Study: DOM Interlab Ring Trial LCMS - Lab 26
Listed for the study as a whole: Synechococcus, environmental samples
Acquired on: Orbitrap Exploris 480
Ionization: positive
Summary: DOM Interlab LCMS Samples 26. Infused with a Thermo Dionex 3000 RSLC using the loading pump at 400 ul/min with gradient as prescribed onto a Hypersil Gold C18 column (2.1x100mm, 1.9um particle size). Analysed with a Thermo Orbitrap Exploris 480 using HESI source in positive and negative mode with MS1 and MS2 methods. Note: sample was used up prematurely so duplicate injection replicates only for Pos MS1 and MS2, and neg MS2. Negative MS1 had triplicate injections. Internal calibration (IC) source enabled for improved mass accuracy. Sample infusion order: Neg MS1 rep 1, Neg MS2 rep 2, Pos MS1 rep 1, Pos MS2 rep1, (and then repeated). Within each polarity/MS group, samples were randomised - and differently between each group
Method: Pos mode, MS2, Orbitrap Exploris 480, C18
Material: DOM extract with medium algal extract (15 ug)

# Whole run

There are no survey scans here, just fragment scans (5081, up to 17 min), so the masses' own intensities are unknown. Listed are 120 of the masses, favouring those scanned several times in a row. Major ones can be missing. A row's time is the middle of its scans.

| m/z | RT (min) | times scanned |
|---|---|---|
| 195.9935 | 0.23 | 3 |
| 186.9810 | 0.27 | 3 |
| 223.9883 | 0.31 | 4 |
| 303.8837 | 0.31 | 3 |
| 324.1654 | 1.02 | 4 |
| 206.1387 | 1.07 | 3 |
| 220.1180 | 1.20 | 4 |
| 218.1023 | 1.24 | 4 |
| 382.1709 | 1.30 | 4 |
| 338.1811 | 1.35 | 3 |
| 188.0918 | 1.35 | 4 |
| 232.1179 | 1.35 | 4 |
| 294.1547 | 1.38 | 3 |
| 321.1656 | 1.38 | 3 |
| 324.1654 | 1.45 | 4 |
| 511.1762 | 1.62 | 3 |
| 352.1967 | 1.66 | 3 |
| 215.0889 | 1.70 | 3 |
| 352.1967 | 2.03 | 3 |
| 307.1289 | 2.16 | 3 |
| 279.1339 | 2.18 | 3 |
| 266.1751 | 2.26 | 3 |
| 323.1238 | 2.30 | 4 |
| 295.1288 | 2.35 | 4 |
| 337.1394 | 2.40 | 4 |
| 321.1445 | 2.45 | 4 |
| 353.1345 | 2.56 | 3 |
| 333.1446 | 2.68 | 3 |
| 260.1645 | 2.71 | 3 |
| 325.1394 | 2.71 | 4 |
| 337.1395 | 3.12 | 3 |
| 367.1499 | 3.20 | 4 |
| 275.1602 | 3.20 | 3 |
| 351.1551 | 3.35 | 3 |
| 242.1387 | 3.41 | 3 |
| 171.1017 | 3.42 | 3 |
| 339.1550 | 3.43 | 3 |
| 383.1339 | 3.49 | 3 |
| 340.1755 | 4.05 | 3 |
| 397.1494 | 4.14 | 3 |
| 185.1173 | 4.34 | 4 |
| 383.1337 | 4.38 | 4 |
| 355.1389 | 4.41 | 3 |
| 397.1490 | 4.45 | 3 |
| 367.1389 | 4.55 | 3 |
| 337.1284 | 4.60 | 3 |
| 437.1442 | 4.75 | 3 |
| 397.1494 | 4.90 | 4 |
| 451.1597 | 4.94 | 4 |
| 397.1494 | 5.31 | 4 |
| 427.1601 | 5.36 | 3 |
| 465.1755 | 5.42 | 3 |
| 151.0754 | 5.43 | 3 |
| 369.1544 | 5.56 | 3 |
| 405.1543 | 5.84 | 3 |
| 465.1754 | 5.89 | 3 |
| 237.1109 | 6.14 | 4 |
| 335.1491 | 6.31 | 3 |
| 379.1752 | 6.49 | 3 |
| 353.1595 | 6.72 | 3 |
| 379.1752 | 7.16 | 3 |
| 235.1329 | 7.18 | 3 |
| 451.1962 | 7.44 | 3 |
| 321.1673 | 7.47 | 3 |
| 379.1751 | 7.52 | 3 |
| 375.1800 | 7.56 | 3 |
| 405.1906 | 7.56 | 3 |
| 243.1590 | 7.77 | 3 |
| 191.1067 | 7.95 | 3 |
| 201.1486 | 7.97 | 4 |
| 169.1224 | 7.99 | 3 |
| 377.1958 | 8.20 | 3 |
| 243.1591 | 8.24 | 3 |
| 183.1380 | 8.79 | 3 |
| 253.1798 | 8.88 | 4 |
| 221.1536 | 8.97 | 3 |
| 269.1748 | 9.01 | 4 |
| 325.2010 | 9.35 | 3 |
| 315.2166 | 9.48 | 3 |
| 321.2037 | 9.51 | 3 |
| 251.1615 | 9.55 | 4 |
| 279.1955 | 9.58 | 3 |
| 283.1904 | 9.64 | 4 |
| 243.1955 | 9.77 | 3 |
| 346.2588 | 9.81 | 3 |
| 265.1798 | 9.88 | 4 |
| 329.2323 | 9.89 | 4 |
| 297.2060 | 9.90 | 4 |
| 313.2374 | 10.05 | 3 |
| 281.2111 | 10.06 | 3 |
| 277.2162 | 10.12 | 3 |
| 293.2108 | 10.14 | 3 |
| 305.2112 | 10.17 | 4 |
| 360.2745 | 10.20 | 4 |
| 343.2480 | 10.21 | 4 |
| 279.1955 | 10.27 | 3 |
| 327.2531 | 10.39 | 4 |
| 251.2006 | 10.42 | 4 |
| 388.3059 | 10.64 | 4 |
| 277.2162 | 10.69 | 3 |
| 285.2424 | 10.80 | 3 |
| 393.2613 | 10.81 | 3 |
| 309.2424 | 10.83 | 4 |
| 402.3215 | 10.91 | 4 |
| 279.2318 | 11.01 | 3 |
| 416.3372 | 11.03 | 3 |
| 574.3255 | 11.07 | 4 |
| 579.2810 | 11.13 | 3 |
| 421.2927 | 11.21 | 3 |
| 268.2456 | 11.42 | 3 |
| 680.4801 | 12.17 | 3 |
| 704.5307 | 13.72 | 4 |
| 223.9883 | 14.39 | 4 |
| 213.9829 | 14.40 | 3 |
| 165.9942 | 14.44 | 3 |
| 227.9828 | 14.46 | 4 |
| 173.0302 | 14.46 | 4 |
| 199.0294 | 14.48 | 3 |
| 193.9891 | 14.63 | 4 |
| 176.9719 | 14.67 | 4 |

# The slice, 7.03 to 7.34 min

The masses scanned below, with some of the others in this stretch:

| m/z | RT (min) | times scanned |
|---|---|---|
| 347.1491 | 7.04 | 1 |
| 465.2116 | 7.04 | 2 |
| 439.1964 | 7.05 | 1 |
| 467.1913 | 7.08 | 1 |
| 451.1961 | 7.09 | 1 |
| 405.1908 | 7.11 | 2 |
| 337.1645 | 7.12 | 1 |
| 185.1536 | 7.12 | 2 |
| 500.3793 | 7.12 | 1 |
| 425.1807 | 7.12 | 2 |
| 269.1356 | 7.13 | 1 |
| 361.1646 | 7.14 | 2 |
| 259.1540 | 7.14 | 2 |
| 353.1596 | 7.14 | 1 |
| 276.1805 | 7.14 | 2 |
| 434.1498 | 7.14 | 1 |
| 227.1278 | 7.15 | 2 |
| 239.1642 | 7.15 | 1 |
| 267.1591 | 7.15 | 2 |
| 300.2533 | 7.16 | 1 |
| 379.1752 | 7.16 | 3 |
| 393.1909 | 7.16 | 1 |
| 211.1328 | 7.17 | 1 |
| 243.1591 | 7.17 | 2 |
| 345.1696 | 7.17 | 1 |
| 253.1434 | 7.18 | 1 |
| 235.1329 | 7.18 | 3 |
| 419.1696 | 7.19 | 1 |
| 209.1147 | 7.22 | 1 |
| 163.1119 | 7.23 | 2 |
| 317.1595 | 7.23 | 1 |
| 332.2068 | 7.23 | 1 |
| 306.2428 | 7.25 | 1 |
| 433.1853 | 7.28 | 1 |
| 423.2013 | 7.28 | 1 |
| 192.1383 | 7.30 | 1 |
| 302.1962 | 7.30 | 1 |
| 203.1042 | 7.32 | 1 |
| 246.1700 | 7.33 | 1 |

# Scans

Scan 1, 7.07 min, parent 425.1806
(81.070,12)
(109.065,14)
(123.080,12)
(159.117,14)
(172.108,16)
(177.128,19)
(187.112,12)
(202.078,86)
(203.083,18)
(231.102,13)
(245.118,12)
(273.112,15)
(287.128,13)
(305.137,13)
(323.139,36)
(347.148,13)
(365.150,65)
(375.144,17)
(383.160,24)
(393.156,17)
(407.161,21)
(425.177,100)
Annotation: Likely formula C21H28O9 ([M+H]+, ion C21H29O9+).
Peaks:
- 425.177 C21H29O9+ precursor
- 375.144 C20H23O7+
- 347.148 C19H23O6+ (C2H6O3 lost)
- 287.128 C17H19O4+
- 273.112 C16H17O4+
- 245.118 C15H17O3+
- 231.102 C14H15O3+
- 187.112 C13H15O+
- 177.128 C12H17O+
- 159.117 C12H15+
- 123.080 C8H11O+
- 109.065 C7H9O+
- 81.070 C6H9+

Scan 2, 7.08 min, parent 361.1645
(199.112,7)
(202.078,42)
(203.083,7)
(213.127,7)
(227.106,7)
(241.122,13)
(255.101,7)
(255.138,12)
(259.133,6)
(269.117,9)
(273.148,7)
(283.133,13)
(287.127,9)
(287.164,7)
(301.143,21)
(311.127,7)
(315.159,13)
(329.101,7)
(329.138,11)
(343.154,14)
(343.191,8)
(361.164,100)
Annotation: Ion formula C20H25O6+; adduct and structure open. May be an in-source fragment.
Peaks:
- 361.164 C20H25O6+ precursor
- 343.154 C20H23O5+ (H2O lost)
- 329.138 C19H21O5+ (CH4O lost)
- 315.159 C19H23O4+ (CH2O2 lost)
- 311.127 C19H19O4+
- 301.143 C18H21O4+ (C2H4O2 lost)
- 287.164 C18H23O3+ (C2H2O3 lost)
- 287.127 C17H19O4+ (C3H6O2 lost)
- 283.133 C18H19O3+ (C2H6O3 lost)
- 273.148 C17H21O3+ (C3H4O3 lost)
- 269.117 C17H17O3+ (C3H8O3 lost)
- 259.133 C16H19O3+
- 255.138 C17H19O2+
- 255.101 C16H15O3+
- 241.122 C16H17O2+
- 227.106 C15H15O2+
- 213.127 C15H17O+
- 199.112 C14H15O+

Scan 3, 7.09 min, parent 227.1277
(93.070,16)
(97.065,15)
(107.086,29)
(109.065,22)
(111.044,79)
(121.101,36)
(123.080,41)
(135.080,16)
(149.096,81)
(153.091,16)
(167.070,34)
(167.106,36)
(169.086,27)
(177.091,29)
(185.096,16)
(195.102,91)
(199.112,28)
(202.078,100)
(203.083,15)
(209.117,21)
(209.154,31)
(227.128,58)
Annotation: Likely formula C12H18O4 ([M+H]+, ion C12H19O4+). This scan alone may not settle the call.
Peaks:
- 227.128 C12H19O4+ precursor
- 209.117 C12H17O3+ (H2O lost)
- 195.102 C11H15O3+ (CH4O lost)
- 177.091 C11H13O2+
- 169.086 C9H13O3+ (C3H6O lost)
- 167.106 C10H15O2+ (C2H4O2 lost)
- 167.070 C9H11O3+ (C3H8O lost)
- 153.091 C9H13O2+ (C3H6O2 lost)
- 149.096 C10H13O+ (C2H6O3 lost)
- 135.080 C9H11O+ (C3H8O3 lost)
- 123.080 C8H11O+
- 121.101 C9H13+
- 111.044 C6H7O2+
- 109.065 C7H9O+
- 107.086 C8H11+
- 97.065 C6H9O+
- 93.070 C7H9+

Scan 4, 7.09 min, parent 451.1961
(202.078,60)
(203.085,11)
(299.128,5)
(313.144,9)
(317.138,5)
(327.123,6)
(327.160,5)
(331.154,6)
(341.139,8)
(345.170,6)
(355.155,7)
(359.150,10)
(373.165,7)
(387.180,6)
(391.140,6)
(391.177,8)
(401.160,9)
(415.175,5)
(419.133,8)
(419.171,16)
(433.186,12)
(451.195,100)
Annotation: Ion formula C23H31O9+; adduct and structure open.
Peaks:
- 451.195 C23H31O9+ precursor
- 433.186 C23H29O8+ (H2O lost)
- 419.171 C22H27O8+ (CH4O lost)
- 415.175 C23H27O7+ (2 H2O lost)
- 401.160 C22H25O7+
- 387.180 C22H27O6+ (CH2O2 + H2O lost)
- 373.165 C21H25O6+ (C2H6O3 lost)
- 359.150 C20H23O6+ (C3H8O3 lost)
- 345.170 C20H25O5+
- 341.139 C20H21O5+
- 331.154 C19H23O5+
- 327.160 C20H23O4+
- 317.138 C18H21O5+
- 313.144 C19H21O4+
- 299.128 C18H19O4+

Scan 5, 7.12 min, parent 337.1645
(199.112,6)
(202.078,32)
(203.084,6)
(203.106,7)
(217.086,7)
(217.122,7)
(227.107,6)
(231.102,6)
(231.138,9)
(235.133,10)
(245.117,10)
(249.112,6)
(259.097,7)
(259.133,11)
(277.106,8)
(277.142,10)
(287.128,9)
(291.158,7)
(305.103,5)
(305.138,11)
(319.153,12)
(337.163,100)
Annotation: Likely formula C18H24O6 ([M+H]+, ion C18H25O6+).
Peaks:
- 337.163 C18H25O6+ precursor
- 305.138 C17H21O5+ (CH4O lost)
- 287.128 C17H19O4+
- 259.133 C16H19O3+ (C2H6O3 lost)
- 259.097 C15H15O4+
- 249.112 C14H17O4+ (C4H8O2 lost)
- 245.117 C15H17O3+ (C3H8O3 lost)
- 235.133 C14H19O3+
- 231.138 C15H19O2+
- 231.102 C14H15O3+
- 227.107 C15H15O2+
- 217.122 C14H17O2+
- 217.086 C13H13O3+
- 203.106 C13H15O2+
- 199.112 C14H15O+

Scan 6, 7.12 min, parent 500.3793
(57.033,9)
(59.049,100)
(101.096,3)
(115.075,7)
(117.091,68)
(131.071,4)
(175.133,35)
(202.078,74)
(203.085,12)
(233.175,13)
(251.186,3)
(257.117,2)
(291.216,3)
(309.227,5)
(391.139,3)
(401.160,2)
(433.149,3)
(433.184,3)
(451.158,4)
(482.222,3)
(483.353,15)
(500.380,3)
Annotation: Tentatively PPG (8), CC(O)COC(C)COC(C)COC(C)COC(C)COC(C)COC(C)COC(C)CO (C24H50O9, [M+NH4]+). Likely class: Organooxygen compounds.
Peaks:
- 500.380 C24H54NO9+ precursor
- 483.353 C24H51O9+ (NH3 lost)
- 309.227 C15H33O6+
- 233.175 C12H25O4+
- 175.133 C9H19O3+
- 117.091 C6H13O2+
- 115.075 C6H11O2+
- 59.049 C3H7O+
- 57.033 C3H5O+
Chance of each structure for C24H50O9 [M+NH4]+:
- PPG (8), CC(O)COC(C)COC(C)COC(C)COC(C)COC(C)COC(C)COC(C)CO (0.67)
- CC(O)COC(C)COC(C)COC(C)COCC(C)OCC(C)OCC(C)OCC(C)O (0.06)
- something else (0.27)

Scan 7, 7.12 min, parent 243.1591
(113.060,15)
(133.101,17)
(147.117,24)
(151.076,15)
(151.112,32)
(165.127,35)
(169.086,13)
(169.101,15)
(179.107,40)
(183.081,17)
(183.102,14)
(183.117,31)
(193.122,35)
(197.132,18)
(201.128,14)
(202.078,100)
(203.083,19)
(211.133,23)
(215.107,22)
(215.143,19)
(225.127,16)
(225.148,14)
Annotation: Ion formula probably C13H23O4+.
Peaks:
- 225.148 C13H21O3+ (H2O lost)
- 211.133 C12H19O3+ (CH4O lost)
- 193.122 C12H17O2+
- 183.102 C10H15O3+ (C3H8O lost)
- 179.107 C11H15O2+
- 169.086 C9H13O3+ (C4H10O lost)
- 165.127 C11H17O+ (C2H6O3 lost)
- 151.112 C10H15O+ (C3H8O3 lost)
- 147.117 C11H15+
- 133.101 C10H13+
- 113.060 C6H9O2+

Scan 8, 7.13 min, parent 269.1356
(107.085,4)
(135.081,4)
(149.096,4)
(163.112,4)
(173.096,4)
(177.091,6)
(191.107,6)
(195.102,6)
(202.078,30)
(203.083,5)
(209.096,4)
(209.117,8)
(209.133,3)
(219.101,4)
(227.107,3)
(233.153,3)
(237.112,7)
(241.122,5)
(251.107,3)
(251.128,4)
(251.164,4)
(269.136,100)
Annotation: Ion formula probably C12H22NaO5+. Another ion of the same compound would help confirm this.

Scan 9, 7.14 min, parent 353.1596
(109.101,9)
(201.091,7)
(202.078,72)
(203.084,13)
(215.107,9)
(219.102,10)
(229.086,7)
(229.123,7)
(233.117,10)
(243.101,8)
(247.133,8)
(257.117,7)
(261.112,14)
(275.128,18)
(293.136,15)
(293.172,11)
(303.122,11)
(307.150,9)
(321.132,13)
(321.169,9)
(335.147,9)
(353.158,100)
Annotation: Likely formula C18H24O7 ([M+H]+, ion C18H25O7+).
Peaks:
- 353.158 C18H25O7+ precursor
- 303.122 C17H19O5+
- 275.128 C16H19O4+ (C2H6O3 lost)
- 261.112 C15H17O4+ (C3H8O3 lost)
- 257.117 C16H17O3+
- 247.133 C15H19O3+
- 243.101 C15H15O3+
- 233.117 C14H17O3+
- 229.123 C15H17O2+
- 219.102 C13H15O3+
- 215.107 C14H15O2+
- 201.091 C13H13O2+
- 109.101 C8H13+

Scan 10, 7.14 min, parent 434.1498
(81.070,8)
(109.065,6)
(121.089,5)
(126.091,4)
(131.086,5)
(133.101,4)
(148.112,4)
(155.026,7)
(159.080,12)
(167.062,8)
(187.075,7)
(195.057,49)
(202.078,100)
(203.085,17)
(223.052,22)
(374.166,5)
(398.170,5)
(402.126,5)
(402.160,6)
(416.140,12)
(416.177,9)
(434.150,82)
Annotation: Formula only (level 4): C17H17F2N9O3, [M+H]+.
Peaks:
- 434.150 C17H18F2N9O3+ precursor
- 416.140 C17H16F2N9O2+ (H2O lost)
- 223.052 C10H8FN2O3+
- 148.112 C10H14N+
- 126.091 C7H12NO+
- 109.065 C7H9O+
- 81.070 C6H9+

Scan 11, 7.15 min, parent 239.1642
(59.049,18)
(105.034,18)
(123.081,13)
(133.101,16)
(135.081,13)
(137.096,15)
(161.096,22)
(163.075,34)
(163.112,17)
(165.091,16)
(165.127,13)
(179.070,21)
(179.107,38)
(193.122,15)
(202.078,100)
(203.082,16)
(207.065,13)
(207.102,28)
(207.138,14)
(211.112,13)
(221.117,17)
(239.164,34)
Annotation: Likely formula C14H22O3 ([M+H]+, ion C14H23O3+).
Peaks:
- 239.164 C14H23O3+ precursor
- 207.138 C13H19O2+ (CH4O lost)
- 193.122 C12H17O2+ (C2H6O lost)
- 179.107 C11H15O2+ (C3H8O lost)
- 165.127 C11H17O+ (C3H6O2 lost)
- 165.091 C10H13O2+ (C4H10O lost)
- 163.112 C11H15O+ (C3H8O2 lost)
- 161.096 C11H13O+
- 137.096 C9H13O+
- 135.081 C9H11O+
- 133.101 C10H13+
- 123.081 C8H11O+
- 105.034 C7H5O+
- 59.049 C3H7O+

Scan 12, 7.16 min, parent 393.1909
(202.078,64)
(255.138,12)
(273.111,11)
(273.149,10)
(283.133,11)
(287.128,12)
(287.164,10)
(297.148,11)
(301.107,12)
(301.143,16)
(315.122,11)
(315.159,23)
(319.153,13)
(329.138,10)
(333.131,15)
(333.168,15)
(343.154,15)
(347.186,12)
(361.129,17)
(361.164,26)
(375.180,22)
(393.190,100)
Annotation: Likely formula C21H28O7 ([M+H]+, ion C21H29O7+).
Peaks:
- 393.190 C21H29O7+ precursor
- 375.180 C21H27O6+ (H2O lost)
- 361.164 C20H25O6+ (CH4O lost)
- 347.186 C20H27O5+ (CH2O2 lost)
- 343.154 C20H23O5+
- 329.138 C19H21O5+
- 315.159 C19H23O4+ (C2H6O3 lost)
- 315.122 C18H19O5+
- 301.143 C18H21O4+ (C3H8O3 lost)
- 297.148 C19H21O3+
- 287.164 C18H23O3+
- 287.128 C17H19O4+
- 283.133 C18H19O3+
- 273.149 C17H21O3+
- 255.138 C17H19O2+

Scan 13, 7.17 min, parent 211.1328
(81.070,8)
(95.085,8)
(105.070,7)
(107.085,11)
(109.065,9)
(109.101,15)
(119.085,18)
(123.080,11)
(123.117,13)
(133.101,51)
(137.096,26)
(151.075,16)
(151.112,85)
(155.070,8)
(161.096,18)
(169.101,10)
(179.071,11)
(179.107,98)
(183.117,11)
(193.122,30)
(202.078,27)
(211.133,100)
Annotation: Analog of Methyl jasmonate (CCC=CCC1C(=O)CCC1CC(=O)OC); mass difference -14.0157, -CH2. Formula C12H18O3, [M+H]+. Likely change: one CH2 fewer (demethylated form or lower homolog). The formula is firmer than the structure.
Peaks:
- 211.133 C12H19O3+ precursor
- 193.122 C12H17O2+ (H2O lost)
- 179.107 C11H15O2+ (CH4O lost)
- 161.096 C11H13O+
- 155.070 C8H11O3+ (C4H8 lost)
- 151.112 C10H15O+ (C2H4O2 lost)
- 151.075 C9H11O2+ (C3H8O lost)
- 137.096 C9H13O+ (C3H6O2 lost)
- 133.101 C10H13+ (C2H6O3 lost)
- 123.117 C9H15+ (C3H4O3 lost)
- 123.080 C8H11O+ (C4H8O2 lost)
- 119.085 C9H11+ (C3H8O3 lost)
- 109.101 C8H13+
- 109.065 C7H9O+
- 107.085 C8H11+
- 105.070 C8H9+
- 95.085 C7H11+
- 81.070 C6H9+

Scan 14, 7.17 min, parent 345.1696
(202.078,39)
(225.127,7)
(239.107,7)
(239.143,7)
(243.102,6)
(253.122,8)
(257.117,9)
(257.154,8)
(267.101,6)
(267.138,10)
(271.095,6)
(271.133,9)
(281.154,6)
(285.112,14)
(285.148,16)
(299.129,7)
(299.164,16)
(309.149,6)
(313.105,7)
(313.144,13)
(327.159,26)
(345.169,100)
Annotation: Ion formula C20H25O5+; adduct and structure open.
Peaks:
- 345.169 C20H25O5+ precursor
- 327.159 C20H23O4+ (H2O lost)
- 313.144 C19H21O4+ (CH4O lost)
- 309.149 C20H21O3+ (2 H2O lost)
- 299.164 C19H23O3+ (CH2O2 lost)
- 285.148 C18H21O3+ (C2H4O2 lost)
- 285.112 C17H17O4+ (C3H8O lost)
- 281.154 C19H21O2+ (CH2O2 + H2O lost)
- 271.133 C17H19O3+ (C3H6O2 lost)
- 267.138 C18H19O2+ (C2H6O3 lost)
- 267.101 C17H15O3+
- 257.154 C17H21O2+ (C3H4O3 lost)
- 257.117 C16H17O3+ (C4H8O2 lost)
- 253.122 C17H17O2+ (C3H8O3 lost)
- 243.102 C15H15O3+
- 239.143 C17H19O+
- 239.107 C16H15O2+
- 225.127 C16H17O+

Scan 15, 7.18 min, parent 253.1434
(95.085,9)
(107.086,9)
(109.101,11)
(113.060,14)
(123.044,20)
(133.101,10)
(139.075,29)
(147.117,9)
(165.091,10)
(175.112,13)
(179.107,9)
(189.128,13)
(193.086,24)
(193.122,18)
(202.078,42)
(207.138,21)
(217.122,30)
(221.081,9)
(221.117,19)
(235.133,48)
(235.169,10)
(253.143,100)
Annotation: Ion formula C14H21O4+; adduct and structure open.
Peaks:
- 253.143 C14H21O4+ precursor
- 235.133 C14H19O3+ (H2O lost)
- 221.117 C13H17O3+ (CH4O lost)
- 217.122 C14H17O2+ (2 H2O lost)
- 207.138 C13H19O2+ (CH2O2 lost)
- 193.122 C12H17O2+ (C2H4O2 lost)
- 193.086 C11H13O3+ (C3H8O lost)
- 189.128 C13H17O+ (CH2O2 + H2O lost)
- 179.107 C11H15O2+ (C3H6O2 lost)
- 175.112 C12H15O+ (C2H6O3 lost)
- 165.091 C10H13O2+ (C4H8O2 lost)
- 147.117 C11H15+
- 139.075 C8H11O2+
- 133.101 C10H13+
- 123.044 C7H7O2+
- 113.060 C6H9O2+
- 109.101 C8H13+
- 107.086 C8H11+
- 95.085 C7H11+

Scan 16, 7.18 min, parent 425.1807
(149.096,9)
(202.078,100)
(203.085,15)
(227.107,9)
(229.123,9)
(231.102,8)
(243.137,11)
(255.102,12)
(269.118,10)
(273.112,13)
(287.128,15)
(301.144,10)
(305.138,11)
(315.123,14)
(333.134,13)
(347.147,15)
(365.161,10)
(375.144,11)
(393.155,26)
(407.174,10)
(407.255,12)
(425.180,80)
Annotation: Likely formula C21H28O9 ([M+H]+, ion C21H29O9+).
Peaks:
- 425.180 C21H29O9+ precursor
- 393.155 C20H25O8+ (CH4O lost)
- 375.144 C20H23O7+
- 333.134 C18H21O6+ (C3H8O3 lost)
- 315.123 C18H19O5+
- 305.138 C17H21O5+
- 301.144 C18H21O4+
- 287.128 C17H19O4+
- 273.112 C16H17O4+
- 243.137 C16H19O2+
- 231.102 C14H15O3+
- 229.123 C15H17O2+
- 227.107 C15H15O2+
- 149.096 C10H13O+

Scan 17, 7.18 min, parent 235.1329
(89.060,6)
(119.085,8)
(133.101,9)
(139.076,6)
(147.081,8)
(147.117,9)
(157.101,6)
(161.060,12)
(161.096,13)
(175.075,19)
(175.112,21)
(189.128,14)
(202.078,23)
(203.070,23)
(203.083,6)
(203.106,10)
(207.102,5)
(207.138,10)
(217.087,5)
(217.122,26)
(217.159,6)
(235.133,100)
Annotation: Ion formula C14H19O3+; adduct and structure open.
Peaks:
- 235.133 C14H19O3+ precursor
- 217.122 C14H17O2+ (H2O lost)
- 207.138 C13H19O2+ (CO lost)
- 207.102 C12H15O3+ (C2H4 lost)
- 203.106 C13H15O2+ (CH4O lost)
- 189.128 C13H17O+ (CH2O2 lost)
- 175.112 C12H15O+ (C2H4O2 lost)
- 175.075 C11H11O2+ (C3H8O lost)
- 161.096 C11H13O+ (C3H6O2 lost)
- 161.060 C10H9O2+ (C4H10O lost)
- 157.101 C12H13+ (C2H6O3 lost)
- 147.117 C11H15+ (C3H4O3 lost)
- 147.081 C10H11O+ (C4H8O2 lost)
- 139.076 C8H11O2+ (C6H8O lost)
- 133.101 C10H13+
- 119.085 C9H11+

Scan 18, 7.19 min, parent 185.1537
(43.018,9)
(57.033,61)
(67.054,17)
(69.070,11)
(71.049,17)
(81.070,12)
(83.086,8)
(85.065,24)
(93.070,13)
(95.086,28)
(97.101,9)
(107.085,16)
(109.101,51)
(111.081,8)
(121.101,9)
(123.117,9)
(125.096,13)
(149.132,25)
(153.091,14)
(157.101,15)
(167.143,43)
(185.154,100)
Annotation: Likely formula C11H20O2 ([M+H]+, ion C11H21O2+).
Peaks:
- 185.154 C11H21O2+ precursor
- 167.143 C11H19O+ (H2O lost)
- 149.132 C11H17+ (2 H2O lost)
- 125.096 C8H13O+ (C3H8O lost)
- 123.117 C9H15+ (C2H6O2 lost)
- 121.101 C9H13+
- 111.081 C7H11O+ (C4H10O lost)
- 109.101 C8H13+ (C3H8O2 lost)
- 107.085 C8H11+
- 97.101 C7H13+ (C4H8O2 lost)
- 95.086 C7H11+ (C4H10O2 lost)
- 93.070 C7H9+
- 85.065 C5H9O+
- 83.086 C6H11+
- 81.070 C6H9+
- 71.049 C4H7O+
- 69.070 C5H9+
- 67.054 C5H7+
- 57.033 C3H5O+
- 43.018 C2H3O+

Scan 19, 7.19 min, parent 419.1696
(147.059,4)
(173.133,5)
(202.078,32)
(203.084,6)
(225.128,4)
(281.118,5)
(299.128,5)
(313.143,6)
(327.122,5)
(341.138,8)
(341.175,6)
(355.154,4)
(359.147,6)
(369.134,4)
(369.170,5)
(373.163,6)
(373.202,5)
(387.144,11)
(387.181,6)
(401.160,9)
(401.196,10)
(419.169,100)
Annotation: Ion formula probably C22H27O8+.
Peaks:
- 419.169 C22H27O8+ precursor
- 401.160 C22H25O7+ (H2O lost)
- 387.144 C21H23O7+ (CH4O lost)
- 369.134 C21H21O6+
- 355.154 C21H23O5+ (CH2O2 + H2O lost)
- 341.175 C21H25O4+ (CH2O4 lost)
- 341.138 C20H21O5+ (C2H6O3 lost)
- 327.122 C19H19O5+ (C3H8O3 lost)
- 313.143 C19H21O4+
- 299.128 C18H19O4+
- 281.118 C18H17O3+
- 225.128 C16H17O+
- 173.133 C13H17+

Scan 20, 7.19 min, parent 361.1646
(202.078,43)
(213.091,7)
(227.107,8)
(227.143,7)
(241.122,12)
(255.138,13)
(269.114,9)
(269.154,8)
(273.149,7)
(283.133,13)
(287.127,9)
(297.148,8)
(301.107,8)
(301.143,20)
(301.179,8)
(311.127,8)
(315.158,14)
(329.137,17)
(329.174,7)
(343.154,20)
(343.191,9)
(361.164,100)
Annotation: Likely formula C20H24O6 ([M+H]+, ion C20H25O6+).
Peaks:
- 361.164 C20H25O6+ precursor
- 343.154 C20H23O5+ (H2O lost)
- 315.158 C19H23O4+ (CH2O2 lost)
- 311.127 C19H19O4+
- 301.143 C18H21O4+ (C2H4O2 lost)
- 301.107 C17H17O5+ (C3H8O lost)
- 297.148 C19H21O3+ (CH2O2 + H2O lost)
- 287.127 C17H19O4+ (C3H6O2 lost)
- 283.133 C18H19O3+ (C2H6O3 lost)
- 273.149 C17H21O3+ (C3H4O3 lost)
- 269.154 C18H21O2+ (C2H4O4 lost)
- 255.138 C17H19O2+
- 241.122 C16H17O2+
- 227.143 C16H19O+
- 227.107 C15H15O2+
- 213.091 C14H13O2+

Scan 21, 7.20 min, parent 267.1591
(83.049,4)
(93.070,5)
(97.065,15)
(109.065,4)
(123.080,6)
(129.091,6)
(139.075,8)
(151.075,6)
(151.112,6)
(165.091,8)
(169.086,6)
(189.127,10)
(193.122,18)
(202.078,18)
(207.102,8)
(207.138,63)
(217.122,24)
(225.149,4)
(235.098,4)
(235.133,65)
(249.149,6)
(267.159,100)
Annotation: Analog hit: Methyl jasmonate | CCC=CCC1C(=O)CCC1CC(=O)OC | [M+H]+ | delta +42.0106 | +C2H2O. Ion C15H23O4+, neutral C15H22O4. Treat the relationship as a lead only.
Peaks:
- 267.159 C15H23O4+ precursor
- 249.149 C15H21O3+ (H2O lost)
- 235.133 C14H19O3+ (CH4O lost)
- 225.149 C13H21O3+ (C2H2O lost)
- 217.122 C14H17O2+
- 207.138 C13H19O2+ (C2H4O2 lost)
- 207.102 C12H15O3+ (C3H8O lost)
- 193.122 C12H17O2+ (C3H6O2 lost)
- 189.127 C13H17O+ (C2H6O3 lost)
- 169.086 C9H13O3+ (C6H10O lost)
- 165.091 C10H13O2+
- 151.112 C10H15O+
- 151.075 C9H11O2+
- 139.075 C8H11O2+
- 123.080 C8H11O+
- 109.065 C7H9O+
- 97.065 C6H9O+
- 93.070 C7H9+
- 83.049 C5H7O+

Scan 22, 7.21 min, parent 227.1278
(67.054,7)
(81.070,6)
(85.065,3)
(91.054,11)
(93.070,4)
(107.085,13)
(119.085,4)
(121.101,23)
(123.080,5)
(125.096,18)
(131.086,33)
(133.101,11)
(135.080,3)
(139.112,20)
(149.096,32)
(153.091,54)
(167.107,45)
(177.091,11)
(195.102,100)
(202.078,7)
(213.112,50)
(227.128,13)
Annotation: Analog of Methyl jasmonate (CCC=CCC1C(=O)CCC1CC(=O)OC); mass difference +1.9793, +O -CH2. Formula C12H18O4, [M+H]+. The formula is firmer than the structure.
Peaks:
- 227.128 C12H19O4+ precursor
- 195.102 C11H15O3+ (CH4O lost)
- 177.091 C11H13O2+
- 167.107 C10H15O2+ (C2H4O2 lost)
- 153.091 C9H13O2+ (C3H6O2 lost)
- 149.096 C10H13O+ (C2H6O3 lost)
- 135.080 C9H11O+ (C3H8O3 lost)
- 133.101 C10H13+ (C2H6O4 lost)
- 131.086 C10H11+
- 125.096 C8H13O+
- 123.080 C8H11O+
- 121.101 C9H13+
- 119.085 C9H11+
- 107.085 C8H11+
- 93.070 C7H9+
- 91.054 C7H7+
- 85.065 C5H9O+
- 81.070 C6H9+
- 67.054 C5H7+

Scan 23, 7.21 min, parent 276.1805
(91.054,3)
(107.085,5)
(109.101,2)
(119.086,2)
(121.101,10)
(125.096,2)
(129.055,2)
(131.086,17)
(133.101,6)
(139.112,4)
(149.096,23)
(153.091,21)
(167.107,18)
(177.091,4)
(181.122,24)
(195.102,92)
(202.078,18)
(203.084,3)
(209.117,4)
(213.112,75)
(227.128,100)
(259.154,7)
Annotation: Likely formula C13H22O5 ([M+NH4]+, ion C13H26NO5+).
Peaks:
- 259.154 C13H23O5+ (NH3 lost)
- 227.128 C12H19O4+
- 213.112 C11H17O4+
- 209.117 C12H17O3+
- 195.102 C11H15O3+
- 181.122 C11H17O2+
- 177.091 C11H13O2+
- 167.107 C10H15O2+
- 149.096 C10H13O+
- 139.112 C9H15O+
- 133.101 C10H13+
- 131.086 C10H11+
- 121.101 C9H13+
- 107.085 C8H11+
Chance of each structure for C13H22O5 [M+NH4]+:
- dimethyl 4-oxoundecanedioate, COC(=O)CCCCCCC(=O)CCC(=O)OC (0.43)
- dimethyl 6-oxoundecanedioate, COC(=O)CCCCC(=O)CCCCC(=O)OC (0.09)
- dimethyl 5-oxoundecanedioate, COC(=O)CCCCCC(=O)CCCC(=O)OC (0.06)
- dimethyl 2-(4-oxobutyl)heptanedioate, COC(=O)CCCCC(CCCC=O)C(=O)OC (0.06)
- something else (0.36)

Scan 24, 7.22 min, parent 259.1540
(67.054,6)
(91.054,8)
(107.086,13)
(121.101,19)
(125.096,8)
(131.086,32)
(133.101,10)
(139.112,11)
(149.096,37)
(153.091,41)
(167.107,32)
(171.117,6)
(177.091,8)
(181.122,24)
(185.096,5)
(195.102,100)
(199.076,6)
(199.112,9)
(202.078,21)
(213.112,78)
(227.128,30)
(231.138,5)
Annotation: Comes out with scan 23, and together they fit one molecule, C13H22O5, as [M+NH4]+ there and [M+H]+ here. That would make the ion C13H23O5+.
Peaks:
- 227.128 C12H19O4+ (CH4O lost)
- 213.112 C11H17O4+ (C2H6O lost)
- 195.102 C11H15O3+
- 181.122 C11H17O2+ (C2H6O3 lost)
- 177.091 C11H13O2+
- 167.107 C10H15O2+ (C3H8O3 lost)
- 153.091 C9H13O2+
- 149.096 C10H13O+
- 139.112 C9H15O+
- 133.101 C10H13+
- 131.086 C10H11+
- 125.096 C8H13O+
- 121.101 C9H13+
- 107.086 C8H11+
- 91.054 C7H7+
- 67.054 C5H7+

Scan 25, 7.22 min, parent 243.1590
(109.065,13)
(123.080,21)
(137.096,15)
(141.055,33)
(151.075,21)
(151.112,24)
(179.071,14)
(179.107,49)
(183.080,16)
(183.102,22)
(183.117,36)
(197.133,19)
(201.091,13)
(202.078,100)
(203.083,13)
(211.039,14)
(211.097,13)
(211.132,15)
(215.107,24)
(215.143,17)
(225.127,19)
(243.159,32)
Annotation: Ion formula probably C13H23O4+.

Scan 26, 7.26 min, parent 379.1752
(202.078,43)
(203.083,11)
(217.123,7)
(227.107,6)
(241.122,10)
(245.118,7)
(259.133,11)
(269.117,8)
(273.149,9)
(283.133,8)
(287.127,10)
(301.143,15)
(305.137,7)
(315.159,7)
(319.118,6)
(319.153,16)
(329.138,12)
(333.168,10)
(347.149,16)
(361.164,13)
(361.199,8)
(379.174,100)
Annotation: Likely formula C20H26O7 ([M+H]+, ion C20H27O7+).
Peaks:
- 379.174 C20H27O7+ precursor
- 361.164 C20H25O6+ (H2O lost)
- 347.149 C19H23O6+ (CH4O lost)
- 329.138 C19H21O5+
- 319.118 C17H19O6+ (C3H8O lost)
- 315.159 C19H23O4+ (CH2O2 + H2O lost)
- 301.143 C18H21O4+ (C2H6O3 lost)
- 287.127 C17H19O4+ (C3H8O3 lost)
- 283.133 C18H19O3+
- 273.149 C17H21O3+
- 269.117 C17H17O3+
- 259.133 C16H19O3+
- 245.118 C15H17O3+
- 241.122 C16H17O2+
- 227.107 C15H15O2+
- 217.123 C14H17O2+

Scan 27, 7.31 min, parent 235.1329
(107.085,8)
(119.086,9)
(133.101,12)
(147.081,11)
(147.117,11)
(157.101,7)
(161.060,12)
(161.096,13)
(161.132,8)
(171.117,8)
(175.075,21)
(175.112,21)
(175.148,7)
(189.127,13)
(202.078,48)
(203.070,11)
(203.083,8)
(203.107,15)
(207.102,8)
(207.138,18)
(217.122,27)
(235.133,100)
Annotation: Likely formula C14H18O3 ([M+H]+, ion C14H19O3+).
Peaks:
- 235.133 C14H19O3+ precursor
- 217.122 C14H17O2+ (H2O lost)
- 207.138 C13H19O2+ (CO lost)
- 207.102 C12H15O3+ (C2H4 lost)
- 203.107 C13H15O2+ (CH4O lost)
- 189.127 C13H17O+ (CH2O2 lost)
- 175.112 C12H15O+ (C2H4O2 lost)
- 175.075 C11H11O2+ (C3H8O lost)
- 171.117 C13H15+ (CH2O2 + H2O lost)
- 161.132 C12H17+ (C2H2O3 lost)
- 161.096 C11H13O+ (C3H6O2 lost)
- 161.060 C10H9O2+ (C4H10O lost)
- 157.101 C12H13+ (C2H6O3 lost)
- 147.117 C11H15+ (C3H4O3 lost)
- 147.081 C10H11O+ (C4H8O2 lost)
- 133.101 C10H13+
- 119.086 C9H11+
- 107.085 C8H11+

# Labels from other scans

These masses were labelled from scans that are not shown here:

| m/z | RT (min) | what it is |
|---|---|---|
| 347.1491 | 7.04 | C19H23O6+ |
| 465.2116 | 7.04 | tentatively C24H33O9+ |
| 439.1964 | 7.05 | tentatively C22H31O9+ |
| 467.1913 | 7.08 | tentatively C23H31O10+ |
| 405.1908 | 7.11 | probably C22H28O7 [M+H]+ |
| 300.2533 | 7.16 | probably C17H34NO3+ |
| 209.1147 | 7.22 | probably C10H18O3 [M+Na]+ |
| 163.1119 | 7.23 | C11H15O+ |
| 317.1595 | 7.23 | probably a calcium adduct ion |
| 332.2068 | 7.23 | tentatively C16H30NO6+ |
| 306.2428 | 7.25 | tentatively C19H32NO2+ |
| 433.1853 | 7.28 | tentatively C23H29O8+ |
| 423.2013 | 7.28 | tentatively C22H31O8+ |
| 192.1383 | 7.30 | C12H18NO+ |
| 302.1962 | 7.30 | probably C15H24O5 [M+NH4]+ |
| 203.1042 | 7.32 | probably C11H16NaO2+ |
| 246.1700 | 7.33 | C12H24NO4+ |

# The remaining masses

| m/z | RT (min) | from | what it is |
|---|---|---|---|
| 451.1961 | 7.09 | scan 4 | C23H31O9+ |
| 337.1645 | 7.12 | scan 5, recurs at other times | probably C18H24O6 [M+H]+ (perhaps background, or a peak's tail) |
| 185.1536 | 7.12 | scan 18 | probably C11H20O2 [M+H]+ |
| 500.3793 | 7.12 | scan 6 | tentatively PPG (8), C24H50O9 [M+NH4]+, usually a lab contaminant |
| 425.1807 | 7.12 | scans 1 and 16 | probably C21H28O9 [M+H]+ |
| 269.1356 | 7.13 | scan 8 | tentatively C12H22NaO5+ |
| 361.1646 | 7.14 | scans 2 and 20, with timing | probably [M+H-H2O]+ of the molecule that gives 379.1752 (C20H26O7) |
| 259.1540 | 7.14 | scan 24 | probably C13H22O5 [M+H]+ |
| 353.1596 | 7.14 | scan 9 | probably C18H24O7 [M+H]+ |
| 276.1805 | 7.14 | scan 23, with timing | probably [M+NH4]+ of the molecule that gives 259.1540 (C13H22O5) |
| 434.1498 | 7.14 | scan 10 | probably C17H17F2N9O3 [M+H]+ |
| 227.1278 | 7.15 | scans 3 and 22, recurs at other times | probably C12H18O4 [M+H]+ (perhaps background, or a peak's tail) |
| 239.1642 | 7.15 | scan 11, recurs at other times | probably C14H22O3 [M+H]+ (perhaps background, or a peak's tail) |
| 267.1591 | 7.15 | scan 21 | probably C15H22O4 [M+H]+ |
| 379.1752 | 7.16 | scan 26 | probably C20H26O7 [M+H]+ |
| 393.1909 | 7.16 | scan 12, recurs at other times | probably C21H28O7 [M+H]+ (perhaps background, or a peak's tail) |
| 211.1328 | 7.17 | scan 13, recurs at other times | probably C12H18O3 [M+H]+ (perhaps background, or a peak's tail) |
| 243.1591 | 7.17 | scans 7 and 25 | tentatively C13H23O4+ |
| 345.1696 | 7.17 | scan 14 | C20H25O5+ |
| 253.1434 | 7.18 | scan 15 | C14H21O4+ |
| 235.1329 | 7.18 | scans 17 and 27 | probably C14H18O3 [M+H]+ |
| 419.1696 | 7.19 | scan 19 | tentatively C22H27O8+ |

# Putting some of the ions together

- At 7.14 min, 2 masses probably come from one molecule, C13H22O5: 259.1540 [M+H]+ and 276.1805 [M+NH4]+.
- At 7.16 min, 2 masses probably come from one molecule, C20H26O7: 379.1752 [M+H]+ and 361.1646 [M+H-H2O]+.